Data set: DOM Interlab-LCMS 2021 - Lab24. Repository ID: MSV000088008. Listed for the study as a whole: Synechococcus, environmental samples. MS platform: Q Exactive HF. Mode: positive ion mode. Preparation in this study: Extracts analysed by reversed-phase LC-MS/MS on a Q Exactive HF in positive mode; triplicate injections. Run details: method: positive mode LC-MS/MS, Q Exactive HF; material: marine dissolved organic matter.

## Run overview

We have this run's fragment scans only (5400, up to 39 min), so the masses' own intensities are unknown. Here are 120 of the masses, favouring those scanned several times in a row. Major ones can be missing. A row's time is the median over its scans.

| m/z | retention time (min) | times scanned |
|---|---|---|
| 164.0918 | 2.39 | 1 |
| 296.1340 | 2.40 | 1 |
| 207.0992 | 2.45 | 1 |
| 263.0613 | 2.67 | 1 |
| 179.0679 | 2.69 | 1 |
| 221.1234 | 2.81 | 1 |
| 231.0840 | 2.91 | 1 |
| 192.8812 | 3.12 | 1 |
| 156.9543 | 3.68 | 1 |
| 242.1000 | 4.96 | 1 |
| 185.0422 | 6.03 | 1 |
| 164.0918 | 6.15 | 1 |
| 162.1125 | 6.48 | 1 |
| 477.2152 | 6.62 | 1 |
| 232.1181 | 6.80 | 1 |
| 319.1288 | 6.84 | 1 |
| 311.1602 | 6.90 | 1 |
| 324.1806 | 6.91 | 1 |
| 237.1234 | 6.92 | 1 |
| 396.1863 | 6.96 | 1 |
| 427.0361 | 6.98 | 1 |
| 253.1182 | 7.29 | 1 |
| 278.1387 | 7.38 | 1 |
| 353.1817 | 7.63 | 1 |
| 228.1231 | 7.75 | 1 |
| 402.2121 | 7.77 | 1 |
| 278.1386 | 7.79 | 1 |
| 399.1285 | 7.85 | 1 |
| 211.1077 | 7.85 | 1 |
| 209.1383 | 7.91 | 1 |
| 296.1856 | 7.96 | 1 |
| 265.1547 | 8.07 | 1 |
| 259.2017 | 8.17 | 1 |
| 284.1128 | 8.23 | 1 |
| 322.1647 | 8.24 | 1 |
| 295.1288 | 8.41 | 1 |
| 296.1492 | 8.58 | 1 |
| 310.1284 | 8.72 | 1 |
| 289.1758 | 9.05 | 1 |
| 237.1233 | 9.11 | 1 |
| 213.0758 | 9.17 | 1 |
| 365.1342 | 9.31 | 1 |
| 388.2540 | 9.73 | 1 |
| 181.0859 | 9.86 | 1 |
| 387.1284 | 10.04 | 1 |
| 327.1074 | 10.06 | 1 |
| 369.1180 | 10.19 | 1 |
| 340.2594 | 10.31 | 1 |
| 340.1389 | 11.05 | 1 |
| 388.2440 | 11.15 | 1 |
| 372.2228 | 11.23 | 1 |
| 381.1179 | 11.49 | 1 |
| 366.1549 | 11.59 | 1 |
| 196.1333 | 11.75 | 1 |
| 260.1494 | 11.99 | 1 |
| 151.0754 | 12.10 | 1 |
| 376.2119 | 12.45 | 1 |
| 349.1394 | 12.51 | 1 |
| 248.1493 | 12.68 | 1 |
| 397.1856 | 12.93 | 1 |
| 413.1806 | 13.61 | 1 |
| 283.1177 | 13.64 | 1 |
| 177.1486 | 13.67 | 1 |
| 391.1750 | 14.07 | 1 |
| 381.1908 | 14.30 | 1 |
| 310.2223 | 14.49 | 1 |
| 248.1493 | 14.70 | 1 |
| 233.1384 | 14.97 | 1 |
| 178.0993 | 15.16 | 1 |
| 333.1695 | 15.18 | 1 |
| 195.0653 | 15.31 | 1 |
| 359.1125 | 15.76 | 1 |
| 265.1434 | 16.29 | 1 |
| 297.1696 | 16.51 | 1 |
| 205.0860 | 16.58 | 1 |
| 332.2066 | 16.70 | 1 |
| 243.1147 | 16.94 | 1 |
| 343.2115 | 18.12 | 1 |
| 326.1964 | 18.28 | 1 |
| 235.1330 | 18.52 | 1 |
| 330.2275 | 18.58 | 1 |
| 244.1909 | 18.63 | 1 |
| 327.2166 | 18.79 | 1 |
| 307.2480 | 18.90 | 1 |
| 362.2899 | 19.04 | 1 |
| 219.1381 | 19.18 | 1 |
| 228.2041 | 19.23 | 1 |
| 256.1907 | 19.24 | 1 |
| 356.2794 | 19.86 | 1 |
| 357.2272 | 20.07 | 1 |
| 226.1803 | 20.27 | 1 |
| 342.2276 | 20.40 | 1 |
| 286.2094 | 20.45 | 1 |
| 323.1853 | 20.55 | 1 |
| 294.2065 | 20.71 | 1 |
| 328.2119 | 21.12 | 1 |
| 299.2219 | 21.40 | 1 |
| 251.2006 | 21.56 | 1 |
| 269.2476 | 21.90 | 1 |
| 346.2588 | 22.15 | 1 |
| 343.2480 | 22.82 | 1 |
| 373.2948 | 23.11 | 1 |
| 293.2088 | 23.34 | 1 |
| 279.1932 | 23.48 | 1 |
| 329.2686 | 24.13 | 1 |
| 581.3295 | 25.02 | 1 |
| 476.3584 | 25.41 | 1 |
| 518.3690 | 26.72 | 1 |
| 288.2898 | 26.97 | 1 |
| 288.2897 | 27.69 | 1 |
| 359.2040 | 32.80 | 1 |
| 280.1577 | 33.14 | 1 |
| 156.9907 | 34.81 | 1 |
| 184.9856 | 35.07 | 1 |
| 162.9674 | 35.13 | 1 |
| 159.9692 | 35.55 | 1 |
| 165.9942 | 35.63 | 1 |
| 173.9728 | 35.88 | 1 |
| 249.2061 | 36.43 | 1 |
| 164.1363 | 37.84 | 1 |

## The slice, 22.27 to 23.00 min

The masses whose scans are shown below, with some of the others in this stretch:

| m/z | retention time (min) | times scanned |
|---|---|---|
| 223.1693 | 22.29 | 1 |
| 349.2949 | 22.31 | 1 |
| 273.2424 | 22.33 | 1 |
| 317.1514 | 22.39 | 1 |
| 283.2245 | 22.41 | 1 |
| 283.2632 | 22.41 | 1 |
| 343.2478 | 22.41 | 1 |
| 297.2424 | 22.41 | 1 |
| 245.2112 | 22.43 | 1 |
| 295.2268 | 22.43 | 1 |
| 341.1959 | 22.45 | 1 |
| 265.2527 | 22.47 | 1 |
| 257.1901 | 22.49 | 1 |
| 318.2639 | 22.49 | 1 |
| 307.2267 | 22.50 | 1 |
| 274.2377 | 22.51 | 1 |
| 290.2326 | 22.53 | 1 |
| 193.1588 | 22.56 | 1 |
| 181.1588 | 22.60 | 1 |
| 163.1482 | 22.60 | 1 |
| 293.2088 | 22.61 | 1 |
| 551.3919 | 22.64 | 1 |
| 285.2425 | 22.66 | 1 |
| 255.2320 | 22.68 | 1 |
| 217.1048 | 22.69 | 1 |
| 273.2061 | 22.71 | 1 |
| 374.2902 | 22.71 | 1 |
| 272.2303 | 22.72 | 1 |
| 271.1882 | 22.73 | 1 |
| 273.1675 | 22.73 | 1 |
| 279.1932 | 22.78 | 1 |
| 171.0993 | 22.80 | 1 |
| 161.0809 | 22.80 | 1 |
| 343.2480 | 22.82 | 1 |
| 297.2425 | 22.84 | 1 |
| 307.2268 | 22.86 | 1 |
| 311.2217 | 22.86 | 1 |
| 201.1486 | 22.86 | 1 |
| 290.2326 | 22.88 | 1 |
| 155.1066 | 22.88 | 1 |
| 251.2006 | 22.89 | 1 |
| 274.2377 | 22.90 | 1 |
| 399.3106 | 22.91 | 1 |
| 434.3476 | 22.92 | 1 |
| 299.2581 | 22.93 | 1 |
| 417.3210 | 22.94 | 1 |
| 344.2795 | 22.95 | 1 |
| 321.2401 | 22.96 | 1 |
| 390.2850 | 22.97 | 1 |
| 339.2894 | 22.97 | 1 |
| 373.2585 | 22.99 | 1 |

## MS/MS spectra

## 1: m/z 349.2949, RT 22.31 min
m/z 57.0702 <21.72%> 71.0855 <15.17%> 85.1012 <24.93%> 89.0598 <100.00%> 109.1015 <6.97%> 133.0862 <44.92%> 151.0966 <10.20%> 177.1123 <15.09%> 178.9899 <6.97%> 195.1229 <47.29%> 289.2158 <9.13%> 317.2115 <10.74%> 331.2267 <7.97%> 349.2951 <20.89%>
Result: Likely formula C19H40O5 ([M+H]+, ion C19H41O5+). Likely class: Organooxygen compounds.
Peaks:
- m/z 349.2951 C19H41O5+ (precursor)
- m/z 195.1229 C8H19O5+ loss of C11H22
- m/z 151.0966 C6H15O4+ loss of C13H26O
- m/z 109.1015 C8H13+
- m/z 85.1012 C6H13+
- m/z 71.0855 C5H11+
- m/z 57.0702 C4H9+

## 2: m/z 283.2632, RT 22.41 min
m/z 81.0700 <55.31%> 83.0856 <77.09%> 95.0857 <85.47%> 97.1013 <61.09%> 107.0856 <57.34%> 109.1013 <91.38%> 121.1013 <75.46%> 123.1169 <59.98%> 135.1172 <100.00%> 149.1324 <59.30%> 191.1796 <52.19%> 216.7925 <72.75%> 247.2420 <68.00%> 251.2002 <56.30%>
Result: Ion formula C18H35O2+; adduct and structure open.
Peaks:
- m/z 247.2420 C18H31+ loss of 2 H2O
- m/z 149.1324 C11H17+
- m/z 135.1172 C10H15+
- m/z 123.1169 C9H15+ loss of C9H20O2
- m/z 121.1013 C9H13+
- m/z 109.1013 C8H13+ loss of C10H22O2
- m/z 107.0856 C8H11+
- m/z 97.1013 C7H13+ loss of C11H22O2
- m/z 95.0857 C7H11+ loss of C11H24O2
- m/z 83.0856 C6H11+
- m/z 81.0700 C6H9+

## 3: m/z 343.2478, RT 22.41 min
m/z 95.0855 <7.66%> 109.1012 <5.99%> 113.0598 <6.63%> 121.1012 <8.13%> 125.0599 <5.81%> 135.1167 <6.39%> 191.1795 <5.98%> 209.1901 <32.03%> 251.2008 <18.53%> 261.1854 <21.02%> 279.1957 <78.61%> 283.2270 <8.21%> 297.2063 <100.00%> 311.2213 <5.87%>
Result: Likely formula C19H34O5 ([M+H]+, ion C19H35O5+).
Peaks:
- m/z 311.2213 C18H31O4+ loss of CH4O
- m/z 297.2063 C17H29O4+ loss of C2H6O
- m/z 283.2270 C17H31O3+ loss of C2H4O2
- m/z 279.1957 C17H27O3+
- m/z 261.1854 C17H25O2+
- m/z 251.2008 C16H27O2+ loss of C3H8O3
- m/z 209.1901 C14H25O+ loss of C5H10O4
- m/z 191.1795 C14H23+ loss of C5H12O5
- m/z 135.1167 C10H15+
- m/z 125.0599 C7H9O2+
- m/z 121.1012 C9H13+
- m/z 113.0598 C6H9O2+
- m/z 109.1012 C8H13+
- m/z 95.0855 C7H11+

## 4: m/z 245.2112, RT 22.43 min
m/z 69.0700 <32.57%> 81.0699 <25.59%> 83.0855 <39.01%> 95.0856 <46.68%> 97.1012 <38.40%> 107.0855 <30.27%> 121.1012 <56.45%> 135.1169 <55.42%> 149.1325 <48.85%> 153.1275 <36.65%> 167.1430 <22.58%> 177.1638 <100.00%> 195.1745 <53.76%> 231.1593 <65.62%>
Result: Likely formula C14H28O3 ([M+H]+, ion C14H29O3+).
Peaks:
- m/z 195.1745 C13H23O+
- m/z 177.1638 C13H21+
- m/z 167.1430 C11H19O+
- m/z 149.1325 C11H17+
- m/z 121.1012 C9H13+
- m/z 107.0855 C8H11+
- m/z 97.1012 C7H13+ loss of C7H16O3
- m/z 95.0856 C7H11+
- m/z 83.0855 C6H11+ loss of C8H18O3
- m/z 81.0699 C6H9+
- m/z 69.0700 C5H9+ loss of C9H20O3

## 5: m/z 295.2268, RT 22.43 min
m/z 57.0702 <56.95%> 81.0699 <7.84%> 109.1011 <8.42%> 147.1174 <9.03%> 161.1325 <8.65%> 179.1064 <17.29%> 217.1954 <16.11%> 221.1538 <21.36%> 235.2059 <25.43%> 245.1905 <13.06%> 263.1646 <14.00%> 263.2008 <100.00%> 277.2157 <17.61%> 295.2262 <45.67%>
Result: Ion formula C18H31O3+; adduct and structure open.
Peaks:
- m/z 295.2262 C18H31O3+ (precursor)
- m/z 277.2157 C18H29O2+ loss of H2O
- m/z 263.2008 C17H27O2+ loss of CH4O
- m/z 245.1905 C17H25O+
- m/z 235.2059 C16H27O+ loss of C2H4O2
- m/z 221.1538 C14H21O2+ loss of C4H10O
- m/z 217.1954 C16H25+ loss of C2H6O3
- m/z 179.1064 C11H15O2+ loss of C7H16O
- m/z 161.1325 C12H17+ loss of C6H14O3
- m/z 147.1174 C11H15+ loss of C7H16O3
- m/z 109.1011 C8H13+ loss of C10H18O3
- m/z 81.0699 C6H9+
- m/z 57.0702 C4H9+

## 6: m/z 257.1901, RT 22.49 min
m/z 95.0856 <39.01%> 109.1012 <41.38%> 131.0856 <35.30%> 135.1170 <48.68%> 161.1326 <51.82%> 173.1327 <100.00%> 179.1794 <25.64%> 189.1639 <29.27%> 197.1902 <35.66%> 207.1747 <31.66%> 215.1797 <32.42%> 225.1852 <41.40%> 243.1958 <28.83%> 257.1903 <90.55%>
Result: Ion formula C18H25O+; adduct and structure open.
Peaks:
- m/z 257.1903 C18H25O+ (precursor)
- m/z 215.1797 C16H23+ loss of C2H2O
- m/z 207.1747 C14H23O+ loss of C4H2
- m/z 189.1639 C14H21+ loss of C4H4O
- m/z 173.1327 C13H17+ loss of C5H8O
- m/z 161.1326 C12H17+ loss of C6H8O
- m/z 135.1170 C10H15+ loss of C8H10O
- m/z 131.0856 C10H11+ loss of C8H14O
- m/z 109.1012 C8H13+ loss of C10H12O
- m/z 95.0856 C7H11+ loss of C11H14O

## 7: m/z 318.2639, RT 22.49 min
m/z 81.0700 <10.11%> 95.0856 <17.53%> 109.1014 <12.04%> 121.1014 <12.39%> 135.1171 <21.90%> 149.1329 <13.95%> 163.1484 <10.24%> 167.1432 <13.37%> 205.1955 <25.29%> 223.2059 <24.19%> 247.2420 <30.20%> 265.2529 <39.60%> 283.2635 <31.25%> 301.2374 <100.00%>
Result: Likely formula C17H32O4 ([M+NH4]+, ion C17H36NO4+).
Peaks:
- m/z 301.2374 C17H33O4+ loss of NH3
- m/z 223.2059 C15H27O+
- m/z 205.1955 C15H25+
- m/z 167.1432 C11H19O+
- m/z 163.1484 C12H19+
- m/z 149.1329 C11H17+
- m/z 135.1171 C10H15+
- m/z 121.1014 C9H13+
- m/z 109.1014 C8H13+
- m/z 95.0856 C7H11+
- m/z 81.0700 C6H9+

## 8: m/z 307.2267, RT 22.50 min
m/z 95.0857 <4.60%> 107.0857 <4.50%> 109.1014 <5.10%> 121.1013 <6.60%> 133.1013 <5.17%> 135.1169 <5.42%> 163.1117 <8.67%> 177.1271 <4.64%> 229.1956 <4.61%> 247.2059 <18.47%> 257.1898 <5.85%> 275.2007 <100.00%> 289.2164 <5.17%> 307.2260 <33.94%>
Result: Likely formula C19H30O3 ([M+H]+, ion C19H31O3+).
Peaks:
- m/z 307.2260 C19H31O3+ (precursor)
- m/z 289.2164 C19H29O2+ loss of H2O
- m/z 275.2007 C18H27O2+ loss of CH4O
- m/z 257.1898 C18H25O+
- m/z 247.2059 C17H27O+ loss of C2H4O2
- m/z 229.1956 C17H25+ loss of C2H6O3
- m/z 177.1271 C12H17O+ loss of C7H14O2
- m/z 163.1117 C11H15O+ loss of C8H16O2
- m/z 135.1169 C10H15+ loss of C9H16O3
- m/z 133.1013 C10H13+ loss of C9H18O3
- m/z 121.1013 C9H13+ loss of C10H18O3
- m/z 109.1014 C8H13+ loss of C11H18O3
- m/z 107.0857 C8H11+
- m/z 95.0857 C7H11+

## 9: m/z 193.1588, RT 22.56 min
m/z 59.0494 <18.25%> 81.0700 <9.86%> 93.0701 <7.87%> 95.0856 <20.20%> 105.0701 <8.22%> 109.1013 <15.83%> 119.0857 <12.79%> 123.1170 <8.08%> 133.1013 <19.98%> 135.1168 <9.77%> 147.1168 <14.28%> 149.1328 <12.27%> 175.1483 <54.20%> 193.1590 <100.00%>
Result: Ion formula C13H21O+; adduct and structure open.
Peaks:
- m/z 193.1590 C13H21O+ (precursor)
- m/z 175.1483 C13H19+ loss of H2O
- m/z 149.1328 C11H17+ loss of C2H4O
- m/z 147.1168 C11H15+ loss of C2H6O
- m/z 135.1168 C10H15+ loss of C3H6O
- m/z 133.1013 C10H13+ loss of C3H8O
- m/z 123.1170 C9H15+ loss of C4H6O
- m/z 119.0857 C9H11+ loss of C4H10O
- m/z 109.1013 C8H13+ loss of C5H8O
- m/z 105.0701 C8H9+ loss of C5H12O
- m/z 95.0856 C7H11+ loss of C6H10O
- m/z 93.0701 C7H9+ loss of C6H12O
- m/z 81.0700 C6H9+ loss of C7H12O
- m/z 59.0494 C3H7O+ loss of C10H14

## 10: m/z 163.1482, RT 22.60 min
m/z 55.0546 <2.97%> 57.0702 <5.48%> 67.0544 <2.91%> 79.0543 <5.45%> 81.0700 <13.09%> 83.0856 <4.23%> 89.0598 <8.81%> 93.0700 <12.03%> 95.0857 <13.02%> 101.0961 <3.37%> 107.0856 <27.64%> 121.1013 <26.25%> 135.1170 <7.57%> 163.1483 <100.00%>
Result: Ion formula C12H19+; adduct and structure open.
Peaks:
- m/z 163.1483 C12H19+ (precursor)
- m/z 135.1170 C10H15+ loss of C2H4
- m/z 121.1013 C9H13+ loss of C3H6
- m/z 107.0856 C8H11+ loss of C4H8
- m/z 95.0857 C7H11+ loss of C5H8
- m/z 93.0700 C7H9+ loss of C5H10
- m/z 83.0856 C6H11+ loss of C6H8
- m/z 81.0700 C6H9+ loss of C6H10
- m/z 79.0543 C6H7+ loss of C6H12
- m/z 67.0544 C5H7+ loss of C7H12
- m/z 57.0702 C4H9+ loss of C8H10
- m/z 55.0546 C4H7+ loss of C8H12

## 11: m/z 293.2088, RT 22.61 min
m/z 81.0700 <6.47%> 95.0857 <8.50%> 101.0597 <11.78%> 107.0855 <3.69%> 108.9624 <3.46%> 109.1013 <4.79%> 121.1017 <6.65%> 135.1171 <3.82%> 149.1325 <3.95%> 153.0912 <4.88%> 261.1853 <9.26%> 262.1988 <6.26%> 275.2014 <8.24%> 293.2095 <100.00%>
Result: Likely formula C16H30O3 ([M+Na]+, ion C16H30NaO3+). Likely class: Fatty Acyls. This ion alone may not settle the call.
Peaks:
- m/z 293.2095 C16H30NaO3+ (precursor)
- m/z 153.0912 C9H13O2+
- m/z 149.1325 C11H17+
- m/z 135.1171 C10H15+
- m/z 121.1017 C9H13+
- m/z 109.1013 C8H13+ loss of C8H17NaO3
- m/z 107.0855 C8H11+
- m/z 101.0597 C5H9O2+ loss of C11H21NaO
- m/z 95.0857 C7H11+ loss of C9H19NaO3
- m/z 81.0700 C6H9+

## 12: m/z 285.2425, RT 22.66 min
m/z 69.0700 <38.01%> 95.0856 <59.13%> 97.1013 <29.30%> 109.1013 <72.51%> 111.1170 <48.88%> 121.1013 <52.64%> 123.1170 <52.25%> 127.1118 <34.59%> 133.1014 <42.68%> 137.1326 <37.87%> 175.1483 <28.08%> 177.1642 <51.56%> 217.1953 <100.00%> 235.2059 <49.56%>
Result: Ion formula C17H33O3+; adduct and structure open.
Peaks:
- m/z 235.2059 C16H27O+
- m/z 217.1953 C16H25+
- m/z 137.1326 C10H17+ loss of C7H16O3
- m/z 133.1014 C10H13+
- m/z 127.1118 C8H15O+ loss of C9H18O2
- m/z 123.1170 C9H15+ loss of C8H18O3
- m/z 121.1013 C9H13+
- m/z 111.1170 C8H15+ loss of C9H18O3
- m/z 109.1013 C8H13+ loss of C9H20O3
- m/z 97.1013 C7H13+ loss of C10H20O3
- m/z 95.0856 C7H11+ loss of C10H22O3
- m/z 69.0700 C5H9+

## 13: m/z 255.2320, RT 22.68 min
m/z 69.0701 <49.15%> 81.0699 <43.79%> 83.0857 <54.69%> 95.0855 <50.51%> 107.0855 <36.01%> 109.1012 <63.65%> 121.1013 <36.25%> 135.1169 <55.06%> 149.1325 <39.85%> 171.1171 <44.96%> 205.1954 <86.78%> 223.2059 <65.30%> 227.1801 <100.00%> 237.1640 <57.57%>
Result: Ion formula C16H31O2+; adduct and structure open. Likely class: Fatty Acyls.
Peaks:
- m/z 223.2059 C15H27O+ loss of CH4O
- m/z 205.1954 C15H25+
- m/z 135.1169 C10H15+
- m/z 121.1013 C9H13+
- m/z 109.1012 C8H13+ loss of C8H18O2
- m/z 107.0855 C8H11+
- m/z 95.0855 C7H11+ loss of C9H20O2
- m/z 83.0857 C6H11+ loss of C10H20O2
- m/z 81.0699 C6H9+ loss of C10H22O2
- m/z 69.0701 C5H9+ loss of C11H22O2

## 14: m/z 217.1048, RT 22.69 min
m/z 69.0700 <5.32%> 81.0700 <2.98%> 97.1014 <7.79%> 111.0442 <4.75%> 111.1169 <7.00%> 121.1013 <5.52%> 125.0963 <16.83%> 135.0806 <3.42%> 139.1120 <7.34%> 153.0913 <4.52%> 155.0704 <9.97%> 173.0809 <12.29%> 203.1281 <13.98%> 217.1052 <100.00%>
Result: Tentative composition C8H18NaO5+. This ion alone may not settle the call.

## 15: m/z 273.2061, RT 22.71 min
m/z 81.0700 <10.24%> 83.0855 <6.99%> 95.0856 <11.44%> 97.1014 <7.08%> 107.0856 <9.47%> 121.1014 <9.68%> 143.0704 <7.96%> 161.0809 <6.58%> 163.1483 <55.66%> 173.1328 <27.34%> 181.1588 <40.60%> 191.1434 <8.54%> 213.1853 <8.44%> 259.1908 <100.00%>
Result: Likely formula C15H28O4 ([M+H]+, ion C15H29O4+). Likely class: Fatty Acyls.
Chance of each structure for C15H28O4 [M+H]+:
- Dimethyl brassylate, COC(=O)CCCCCCCCCCCC(=O)OC (0.15)
- none of these (0.85)
Peaks:
- m/z 259.1908 C14H27O4+ loss of CH2
- m/z 213.1853 C13H25O2+ loss of C2H4O2
- m/z 191.1434 C13H19O+
- m/z 181.1588 C12H21O+ loss of C3H8O3
- m/z 173.1328 C13H17+
- m/z 163.1483 C12H19+
- m/z 161.0809 C7H13O4+ loss of C8H16
- m/z 143.0704 C7H11O3+ loss of C8H18O
- m/z 121.1014 C9H13+
- m/z 107.0856 C8H11+
- m/z 97.1014 C7H13+ loss of C8H16O4
- m/z 95.0856 C7H11+ loss of C8H18O4
- m/z 83.0855 C6H11+ loss of C9H18O4
- m/z 81.0700 C6H9+ loss of C9H20O4

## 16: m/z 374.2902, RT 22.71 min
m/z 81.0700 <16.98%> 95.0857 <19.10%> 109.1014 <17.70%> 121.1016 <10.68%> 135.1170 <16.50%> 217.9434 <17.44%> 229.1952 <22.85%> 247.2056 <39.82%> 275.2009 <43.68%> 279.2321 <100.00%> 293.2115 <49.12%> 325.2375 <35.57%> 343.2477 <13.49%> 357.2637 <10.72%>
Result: Ion formula C20H40NO5+; adduct and structure open.
Peaks:
- m/z 357.2637 C20H37O5+ loss of NH3
- m/z 343.2477 C19H35O5+ loss of CH5N
- m/z 325.2375 C19H33O4+
- m/z 293.2115 C18H29O3+
- m/z 279.2321 C18H31O2+
- m/z 275.2009 C18H27O2+
- m/z 247.2056 C17H27O+
- m/z 229.1952 C17H25+
- m/z 135.1170 C10H15+
- m/z 121.1016 C9H13+
- m/z 109.1014 C8H13+
- m/z 95.0857 C7H11+
- m/z 81.0700 C6H9+

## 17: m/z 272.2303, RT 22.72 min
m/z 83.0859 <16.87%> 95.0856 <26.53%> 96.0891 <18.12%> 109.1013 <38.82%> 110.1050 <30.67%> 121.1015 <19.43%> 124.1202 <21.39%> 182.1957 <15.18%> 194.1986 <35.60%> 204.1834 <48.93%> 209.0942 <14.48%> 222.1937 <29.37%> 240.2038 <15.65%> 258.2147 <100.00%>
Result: Ion formula C16H31O3+; adduct and structure open. What was isolated is the M+1 isotope of that ion.

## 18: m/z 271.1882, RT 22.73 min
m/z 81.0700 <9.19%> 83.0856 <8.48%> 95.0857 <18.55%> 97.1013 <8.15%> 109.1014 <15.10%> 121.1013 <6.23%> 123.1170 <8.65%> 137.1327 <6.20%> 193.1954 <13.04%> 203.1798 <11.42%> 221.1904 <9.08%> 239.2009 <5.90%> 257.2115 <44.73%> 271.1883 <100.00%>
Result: No confident formula. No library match.

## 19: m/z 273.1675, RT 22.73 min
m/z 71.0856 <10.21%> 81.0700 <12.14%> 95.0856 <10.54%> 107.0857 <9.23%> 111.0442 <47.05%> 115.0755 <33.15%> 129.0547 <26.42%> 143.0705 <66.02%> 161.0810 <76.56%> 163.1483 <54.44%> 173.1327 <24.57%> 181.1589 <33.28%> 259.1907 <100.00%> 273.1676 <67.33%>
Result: By mass alone: 173.1327 C13H17+, 163.1483 C12H19+, 107.0857 C8H11+, 95.0856 C7H11+, 81.0700 C6H9+, 71.0856 C5H11+. No confident formula. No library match.

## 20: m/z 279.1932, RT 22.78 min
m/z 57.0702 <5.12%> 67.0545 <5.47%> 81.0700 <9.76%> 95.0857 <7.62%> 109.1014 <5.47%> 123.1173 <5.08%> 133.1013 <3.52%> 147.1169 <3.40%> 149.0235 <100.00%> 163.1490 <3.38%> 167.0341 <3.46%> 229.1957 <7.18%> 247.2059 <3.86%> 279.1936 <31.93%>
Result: Ion formula C15H28NaO3+; adduct and structure open. This ion alone may not settle the call.

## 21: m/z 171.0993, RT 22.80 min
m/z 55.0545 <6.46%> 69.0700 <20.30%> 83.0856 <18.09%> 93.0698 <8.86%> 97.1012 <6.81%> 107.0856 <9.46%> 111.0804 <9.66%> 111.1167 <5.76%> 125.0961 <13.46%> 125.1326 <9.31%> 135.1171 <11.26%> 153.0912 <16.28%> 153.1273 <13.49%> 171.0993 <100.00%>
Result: No confident formula. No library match.

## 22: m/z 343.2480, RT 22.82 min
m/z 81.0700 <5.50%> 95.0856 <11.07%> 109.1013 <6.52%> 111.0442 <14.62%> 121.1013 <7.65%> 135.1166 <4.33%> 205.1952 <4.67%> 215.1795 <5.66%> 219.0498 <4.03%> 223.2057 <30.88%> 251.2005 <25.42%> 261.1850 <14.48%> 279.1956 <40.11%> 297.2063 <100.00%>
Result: Likely formula C19H34O5 ([M+H]+, ion C19H35O5+). Likely class: Fatty Acyls.
Peaks:
- m/z 297.2063 C17H29O4+ loss of C2H6O
- m/z 279.1956 C17H27O3+
- m/z 261.1850 C17H25O2+
- m/z 251.2005 C16H27O2+ loss of C3H8O3
- m/z 223.2057 C15H27O+ loss of C4H8O4
- m/z 215.1795 C16H23+
- m/z 205.1952 C15H25+ loss of C4H10O5
- m/z 135.1166 C10H15+
- m/z 121.1013 C9H13+
- m/z 111.0442 C6H7O2+
- m/z 109.1013 C8H13+
- m/z 95.0856 C7H11+
- m/z 81.0700 C6H9+

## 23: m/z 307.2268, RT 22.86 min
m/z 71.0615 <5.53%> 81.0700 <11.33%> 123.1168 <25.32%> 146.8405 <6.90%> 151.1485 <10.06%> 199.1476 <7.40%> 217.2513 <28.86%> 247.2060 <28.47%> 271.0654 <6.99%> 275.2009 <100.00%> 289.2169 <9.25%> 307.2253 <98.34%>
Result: Ion formula C19H31O3+; adduct and structure open.
Peaks:
- m/z 307.2253 C19H31O3+ (precursor)
- m/z 289.2169 C19H29O2+ loss of H2O
- m/z 275.2009 C18H27O2+ loss of CH4O
- m/z 247.2060 C17H27O+ loss of C2H4O2
- m/z 151.1485 C11H19+ loss of C8H12O3
- m/z 123.1168 C9H15+ loss of C10H16O3
- m/z 81.0700 C6H9+

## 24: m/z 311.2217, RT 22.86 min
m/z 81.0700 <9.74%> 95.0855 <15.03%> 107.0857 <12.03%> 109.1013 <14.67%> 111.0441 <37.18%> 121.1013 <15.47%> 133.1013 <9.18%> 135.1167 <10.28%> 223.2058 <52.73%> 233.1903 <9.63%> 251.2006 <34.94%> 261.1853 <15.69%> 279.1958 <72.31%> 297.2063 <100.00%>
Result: Ion formula C18H31O4+; adduct and structure open.
Peaks:
- m/z 297.2063 C17H29O4+ loss of CH2
- m/z 279.1958 C17H27O3+ loss of CH4O
- m/z 261.1853 C17H25O2+
- m/z 251.2006 C16H27O2+ loss of C2H4O2
- m/z 233.1903 C16H25O+ loss of C2H6O3
- m/z 223.2058 C15H27O+ loss of C3H4O3
- m/z 135.1167 C10H15+ loss of C8H16O4
- m/z 133.1013 C10H13+ loss of C8H18O4
- m/z 121.1013 C9H13+ loss of C9H18O4
- m/z 111.0441 C6H7O2+
- m/z 109.1013 C8H13+
- m/z 107.0857 C8H11+
- m/z 95.0855 C7H11+
- m/z 81.0700 C6H9+

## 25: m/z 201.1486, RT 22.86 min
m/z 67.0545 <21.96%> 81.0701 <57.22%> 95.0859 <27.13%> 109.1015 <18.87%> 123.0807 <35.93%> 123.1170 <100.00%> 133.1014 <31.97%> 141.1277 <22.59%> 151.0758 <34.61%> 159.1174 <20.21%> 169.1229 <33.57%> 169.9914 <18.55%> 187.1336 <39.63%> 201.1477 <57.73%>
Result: Likely formula C11H20O3 ([M+H]+, ion C11H21O3+).
Peaks:
- m/z 201.1477 C11H21O3+ (precursor)
- m/z 187.1336 C10H19O3+ loss of CH2
- m/z 169.1229 C10H17O2+ loss of CH4O
- m/z 141.1277 C9H17O+ loss of C2H4O2
- m/z 133.1014 C10H13+
- m/z 123.1170 C9H15+ loss of C2H6O3
- m/z 123.0807 C8H11O+
- m/z 109.1015 C8H13+ loss of C3H8O3
- m/z 95.0859 C7H11+ loss of C4H10O3
- m/z 81.0701 C6H9+ loss of C5H12O3
- m/z 67.0545 C5H7+ loss of C6H14O3

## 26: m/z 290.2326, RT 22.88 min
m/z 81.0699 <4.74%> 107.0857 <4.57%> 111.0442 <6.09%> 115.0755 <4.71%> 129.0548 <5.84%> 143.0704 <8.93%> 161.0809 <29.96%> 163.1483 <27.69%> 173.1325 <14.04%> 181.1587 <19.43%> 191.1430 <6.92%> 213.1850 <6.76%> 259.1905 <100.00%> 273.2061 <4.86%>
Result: Ion formula C15H32NO4+; adduct and structure open. Likely class: Fatty Acyls.
Peaks:
- m/z 273.2061 C15H29O4+ loss of NH3
- m/z 259.1905 C14H27O4+ loss of CH5N
- m/z 213.1850 C13H25O2+ loss of C2H7NO2
- m/z 191.1430 C13H19O+
- m/z 181.1587 C12H21O+
- m/z 173.1325 C13H17+
- m/z 163.1483 C12H19+
- m/z 161.0809 C7H13O4+ loss of C8H19N
- m/z 143.0704 C7H11O3+
- m/z 129.0548 C6H9O3+
- m/z 115.0755 C6H11O2+ loss of C9H21NO2
- m/z 111.0442 C6H7O2+
- m/z 107.0857 C8H11+
- m/z 81.0699 C6H9+

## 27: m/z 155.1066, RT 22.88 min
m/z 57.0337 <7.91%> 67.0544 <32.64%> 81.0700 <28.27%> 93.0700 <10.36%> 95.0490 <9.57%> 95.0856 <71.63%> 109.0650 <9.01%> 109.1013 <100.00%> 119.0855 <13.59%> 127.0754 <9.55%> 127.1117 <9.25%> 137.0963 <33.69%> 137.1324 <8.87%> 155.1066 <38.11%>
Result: Likely formula C9H14O2 ([M+H]+, ion C9H15O2+).
Chance of each structure for C9H14O2 [M+H]+:
- 5-pent-1-enyloxolan-2-one, CCCC=CC1CCC(=O)O1 (0.18)
- none of these (0.82)
Peaks:
- m/z 155.1066 C9H15O2+ (precursor)
- m/z 137.0963 C9H13O+ loss of H2O
- m/z 127.1117 C8H15O+ loss of CO
- m/z 127.0754 C7H11O2+ loss of C2H4
- m/z 119.0855 C9H11+ loss of 2 H2O
- m/z 109.1013 C8H13+ loss of CH2O2
- m/z 109.0650 C7H9O+ loss of C2H6O
- m/z 95.0856 C7H11+ loss of C2H4O2
- m/z 95.0490 C6H7O+ loss of C3H8O
- m/z 93.0700 C7H9+ loss of C2H6O2
- m/z 81.0700 C6H9+ loss of C3H6O2
- m/z 67.0544 C5H7+ loss of C4H8O2
- m/z 57.0337 C3H5O+ loss of C6H10O

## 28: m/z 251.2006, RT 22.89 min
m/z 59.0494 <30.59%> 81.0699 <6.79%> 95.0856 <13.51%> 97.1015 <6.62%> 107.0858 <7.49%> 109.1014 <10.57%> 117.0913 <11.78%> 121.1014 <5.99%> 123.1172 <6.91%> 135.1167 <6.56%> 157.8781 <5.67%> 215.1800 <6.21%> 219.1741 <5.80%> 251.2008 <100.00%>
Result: Ion formula C16H27O2+; adduct and structure open. Likely class: Prenol lipids.
Peaks:
- m/z 251.2008 C16H27O2+ (precursor)
- m/z 219.1741 C15H23O+ loss of CH4O
- m/z 215.1800 C16H23+ loss of 2 H2O
- m/z 135.1167 C10H15+ loss of C6H12O2
- m/z 123.1172 C9H15+ loss of C7H12O2
- m/z 121.1014 C9H13+ loss of C7H14O2
- m/z 117.0913 C6H13O2+ loss of C10H14
- m/z 109.1014 C8H13+ loss of C8H14O2
- m/z 107.0858 C8H11+ loss of C8H16O2
- m/z 97.1015 C7H13+ loss of C9H14O2
- m/z 95.0856 C7H11+ loss of C9H16O2
- m/z 81.0699 C6H9+ loss of C10H18O2
- m/z 59.0494 C3H7O+ loss of C13H20O

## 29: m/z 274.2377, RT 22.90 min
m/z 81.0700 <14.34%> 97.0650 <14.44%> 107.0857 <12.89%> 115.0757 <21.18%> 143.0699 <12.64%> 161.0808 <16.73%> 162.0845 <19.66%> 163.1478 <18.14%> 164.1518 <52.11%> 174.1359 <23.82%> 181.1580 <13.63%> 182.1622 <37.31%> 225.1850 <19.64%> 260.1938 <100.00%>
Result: Ion formula C15H32NO3+; adduct and structure open. This scan alone may not settle the call. Much of the strong signal is not assigned to this ion.

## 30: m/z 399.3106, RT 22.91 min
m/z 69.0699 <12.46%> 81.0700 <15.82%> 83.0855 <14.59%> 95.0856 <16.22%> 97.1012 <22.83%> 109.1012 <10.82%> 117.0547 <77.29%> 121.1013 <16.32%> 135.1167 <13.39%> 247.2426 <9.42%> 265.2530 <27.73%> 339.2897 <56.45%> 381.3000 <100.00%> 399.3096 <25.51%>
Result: Tentative composition C23H43O5+.
Peaks:
- m/z 399.3096 C23H43O5+ (precursor)
- m/z 381.3000 C23H41O4+ loss of H2O
- m/z 339.2897 C21H39O3+ loss of C2H4O2
- m/z 265.2530 C18H33O+ loss of C5H10O4
- m/z 247.2426 C18H31+ loss of C5H12O5
- m/z 135.1167 C10H15+
- m/z 121.1013 C9H13+
- m/z 117.0547 C5H9O3+
- m/z 109.1012 C8H13+
- m/z 97.1012 C7H13+
- m/z 95.0856 C7H11+
- m/z 83.0855 C6H11+
- m/z 81.0700 C6H9+
- m/z 69.0699 C5H9+

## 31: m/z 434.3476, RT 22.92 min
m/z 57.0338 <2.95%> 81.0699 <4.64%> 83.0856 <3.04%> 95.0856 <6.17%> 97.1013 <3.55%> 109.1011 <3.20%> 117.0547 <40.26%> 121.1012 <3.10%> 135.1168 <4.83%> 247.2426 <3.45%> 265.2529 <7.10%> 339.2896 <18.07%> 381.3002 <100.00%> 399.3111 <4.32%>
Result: Tentative composition C23H48NO6+.
Peaks:
- m/z 399.3111 C23H43O5+ loss of H2O + NH3
- m/z 381.3002 C23H41O4+ loss of 2 H2O + NH3
- m/z 339.2896 C21H39O3+
- m/z 135.1168 C10H15+
- m/z 117.0547 C5H9O3+
- m/z 95.0856 C7H11+
- m/z 81.0699 C6H9+

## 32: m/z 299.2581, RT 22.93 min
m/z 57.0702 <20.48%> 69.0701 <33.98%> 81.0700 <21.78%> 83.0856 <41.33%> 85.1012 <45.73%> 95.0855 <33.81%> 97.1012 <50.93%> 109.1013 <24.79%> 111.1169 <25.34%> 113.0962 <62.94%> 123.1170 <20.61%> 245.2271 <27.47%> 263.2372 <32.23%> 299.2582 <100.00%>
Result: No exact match. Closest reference: 8-hydroxy-8-(3-octyloxiran-2-yl)octanoic acid, CCCCCCCCC1OC1C(O)CCCCCCC(=O)O ([M+H-H2O]+ 297.2424), shifted by +2.0157 (+H2). Ion formula C18H35O3+. Suggests two more hydrogens (a reduced form). The scaffold is a hypothesis.
Peaks:
- m/z 299.2582 C18H35O3+ (precursor)
- m/z 263.2372 C18H31O+ loss of 2 H2O
- m/z 245.2271 C18H29+ loss of 3 H2O
- m/z 123.1170 C9H15+ loss of C9H20O3
- m/z 113.0962 C7H13O+ loss of C11H22O2
- m/z 111.1169 C8H15+ loss of C10H20O3
- m/z 109.1013 C8H13+ loss of C10H22O3
- m/z 97.1012 C7H13+
- m/z 95.0855 C7H11+
- m/z 85.1012 C6H13+
- m/z 83.0856 C6H11+
- m/z 81.0700 C6H9+
- m/z 69.0701 C5H9+
- m/z 57.0702 C4H9+

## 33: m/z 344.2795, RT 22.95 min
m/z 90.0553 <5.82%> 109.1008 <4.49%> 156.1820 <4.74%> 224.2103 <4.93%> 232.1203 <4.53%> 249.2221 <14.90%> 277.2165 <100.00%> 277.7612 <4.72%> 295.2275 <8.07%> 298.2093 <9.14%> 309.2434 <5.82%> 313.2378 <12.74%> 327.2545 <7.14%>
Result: Ion formula C19H38NO4+; adduct and structure open.
Peaks:
- m/z 313.2378 C18H33O4+ loss of CH5N
- m/z 309.2434 C19H33O3+ loss of H2O + NH3
- m/z 295.2275 C18H31O3+
- m/z 277.2165 C18H29O2+
- m/z 249.2221 C17H29O+
- m/z 109.1008 C8H13+

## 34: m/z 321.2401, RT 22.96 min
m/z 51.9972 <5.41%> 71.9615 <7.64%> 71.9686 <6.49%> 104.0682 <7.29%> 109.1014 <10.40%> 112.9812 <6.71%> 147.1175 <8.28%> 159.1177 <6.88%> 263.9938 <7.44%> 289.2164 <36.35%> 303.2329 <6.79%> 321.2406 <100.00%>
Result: Tentative composition C18H34NaO3+. The call may need more than this one scan.

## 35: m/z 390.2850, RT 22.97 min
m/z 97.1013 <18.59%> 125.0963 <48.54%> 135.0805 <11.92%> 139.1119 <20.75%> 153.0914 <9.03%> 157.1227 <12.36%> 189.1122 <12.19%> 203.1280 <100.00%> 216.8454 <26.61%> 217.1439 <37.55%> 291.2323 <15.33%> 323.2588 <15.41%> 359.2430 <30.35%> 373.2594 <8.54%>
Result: Likely formula C20H36O6 ([M+NH4]+, ion C20H40NO6+). Likely class: Fatty Acyls.
Peaks:
- m/z 373.2594 C20H37O6+ loss of NH3
- m/z 359.2430 C19H35O6+ loss of CH5N
- m/z 291.2323 C19H31O2+
- m/z 217.1439 C11H21O4+ loss of C9H19NO2
- m/z 203.1280 C10H19O4+ loss of C10H21NO2
- m/z 189.1122 C9H17O4+
- m/z 157.1227 C9H17O2+
- m/z 153.0914 C9H13O2+
- m/z 139.1119 C9H15O+
- m/z 135.0805 C9H11O+
- m/z 125.0963 C8H13O+
- m/z 97.1013 C7H13+

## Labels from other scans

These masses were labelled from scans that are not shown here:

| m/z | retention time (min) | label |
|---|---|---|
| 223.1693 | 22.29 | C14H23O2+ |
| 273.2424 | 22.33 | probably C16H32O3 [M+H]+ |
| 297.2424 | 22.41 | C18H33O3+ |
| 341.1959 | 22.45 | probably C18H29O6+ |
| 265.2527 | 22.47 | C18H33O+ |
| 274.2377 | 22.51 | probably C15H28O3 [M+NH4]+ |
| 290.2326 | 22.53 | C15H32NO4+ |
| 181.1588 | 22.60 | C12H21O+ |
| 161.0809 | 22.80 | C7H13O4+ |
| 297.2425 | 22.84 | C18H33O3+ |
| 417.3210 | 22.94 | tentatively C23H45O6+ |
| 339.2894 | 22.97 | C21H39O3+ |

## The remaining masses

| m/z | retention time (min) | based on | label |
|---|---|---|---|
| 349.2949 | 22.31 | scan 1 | probably C19H40O5 [M+H]+ |
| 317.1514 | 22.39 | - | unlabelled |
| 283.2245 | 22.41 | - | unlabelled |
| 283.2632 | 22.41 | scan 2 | C18H35O2+ |
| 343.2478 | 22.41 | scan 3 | probably C19H34O5 [M+H]+ |
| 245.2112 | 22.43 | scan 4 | probably C14H28O3 [M+H]+ |
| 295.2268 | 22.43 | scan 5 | C18H31O3+ |
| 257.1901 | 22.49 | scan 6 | C18H25O+ |
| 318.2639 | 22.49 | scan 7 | probably C17H32O4 [M+NH4]+ |
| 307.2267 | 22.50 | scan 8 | probably C19H30O3 [M+H]+ |
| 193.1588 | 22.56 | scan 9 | C13H21O+ |
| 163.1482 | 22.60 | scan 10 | C12H19+ |
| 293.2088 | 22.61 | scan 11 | probably C16H30O3 [M+Na]+ |
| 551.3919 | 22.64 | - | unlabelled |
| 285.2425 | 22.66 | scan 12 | C17H33O3+ |
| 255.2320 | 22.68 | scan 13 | C16H31O2+ |
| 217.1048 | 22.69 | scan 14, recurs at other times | tentatively C8H18NaO5+ (perhaps background, or a peak's tail) |
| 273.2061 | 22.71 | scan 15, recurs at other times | probably C15H28O4 [M+H]+ (perhaps background, or a peak's tail) |
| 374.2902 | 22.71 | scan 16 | C20H40NO5+ |
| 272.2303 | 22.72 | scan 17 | perhaps an isotope peak of C16H31O3+ |
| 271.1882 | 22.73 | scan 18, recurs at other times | unlabelled (perhaps background, or a peak's tail) |
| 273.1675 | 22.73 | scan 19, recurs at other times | unlabelled (perhaps background, or a peak's tail) |
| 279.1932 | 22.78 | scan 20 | probably C15H28NaO3+ |
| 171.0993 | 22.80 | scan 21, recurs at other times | unlabelled (perhaps background, or a peak's tail) |
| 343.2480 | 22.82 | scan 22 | probably C19H34O5 [M+H]+ |
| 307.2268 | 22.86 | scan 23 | C19H31O3+ |
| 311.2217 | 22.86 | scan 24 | C18H31O4+ |
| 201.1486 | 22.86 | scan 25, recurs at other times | probably C11H20O3 [M+H]+ (perhaps background, or a peak's tail) |
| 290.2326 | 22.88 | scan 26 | C15H32NO4+ |
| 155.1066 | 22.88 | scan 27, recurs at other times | probably C9H14O2 [M+H]+ (perhaps background, or a peak's tail) |
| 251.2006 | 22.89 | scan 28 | C16H27O2+ |
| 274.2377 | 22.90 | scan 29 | probably C15H32NO3+ (the spectrum may be mixed) |
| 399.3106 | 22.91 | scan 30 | tentatively C23H43O5+ |
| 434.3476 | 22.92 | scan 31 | tentatively C23H48NO6+ |
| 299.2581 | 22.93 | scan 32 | C18H35O3+ |
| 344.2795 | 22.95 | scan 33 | C19H38NO4+ |
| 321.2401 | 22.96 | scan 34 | tentatively C18H34NaO3+ |
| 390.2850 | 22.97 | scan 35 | probably C20H36O6 [M+NH4]+ |
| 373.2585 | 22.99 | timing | probably [M+H]+ of the molecule that gives 390.2850 (C20H36O6) |

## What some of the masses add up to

- At 22.97 min, 2 masses probably come from one molecule, C20H36O6: 390.2850 [M+NH4]+ and 373.2585 [M+H]+.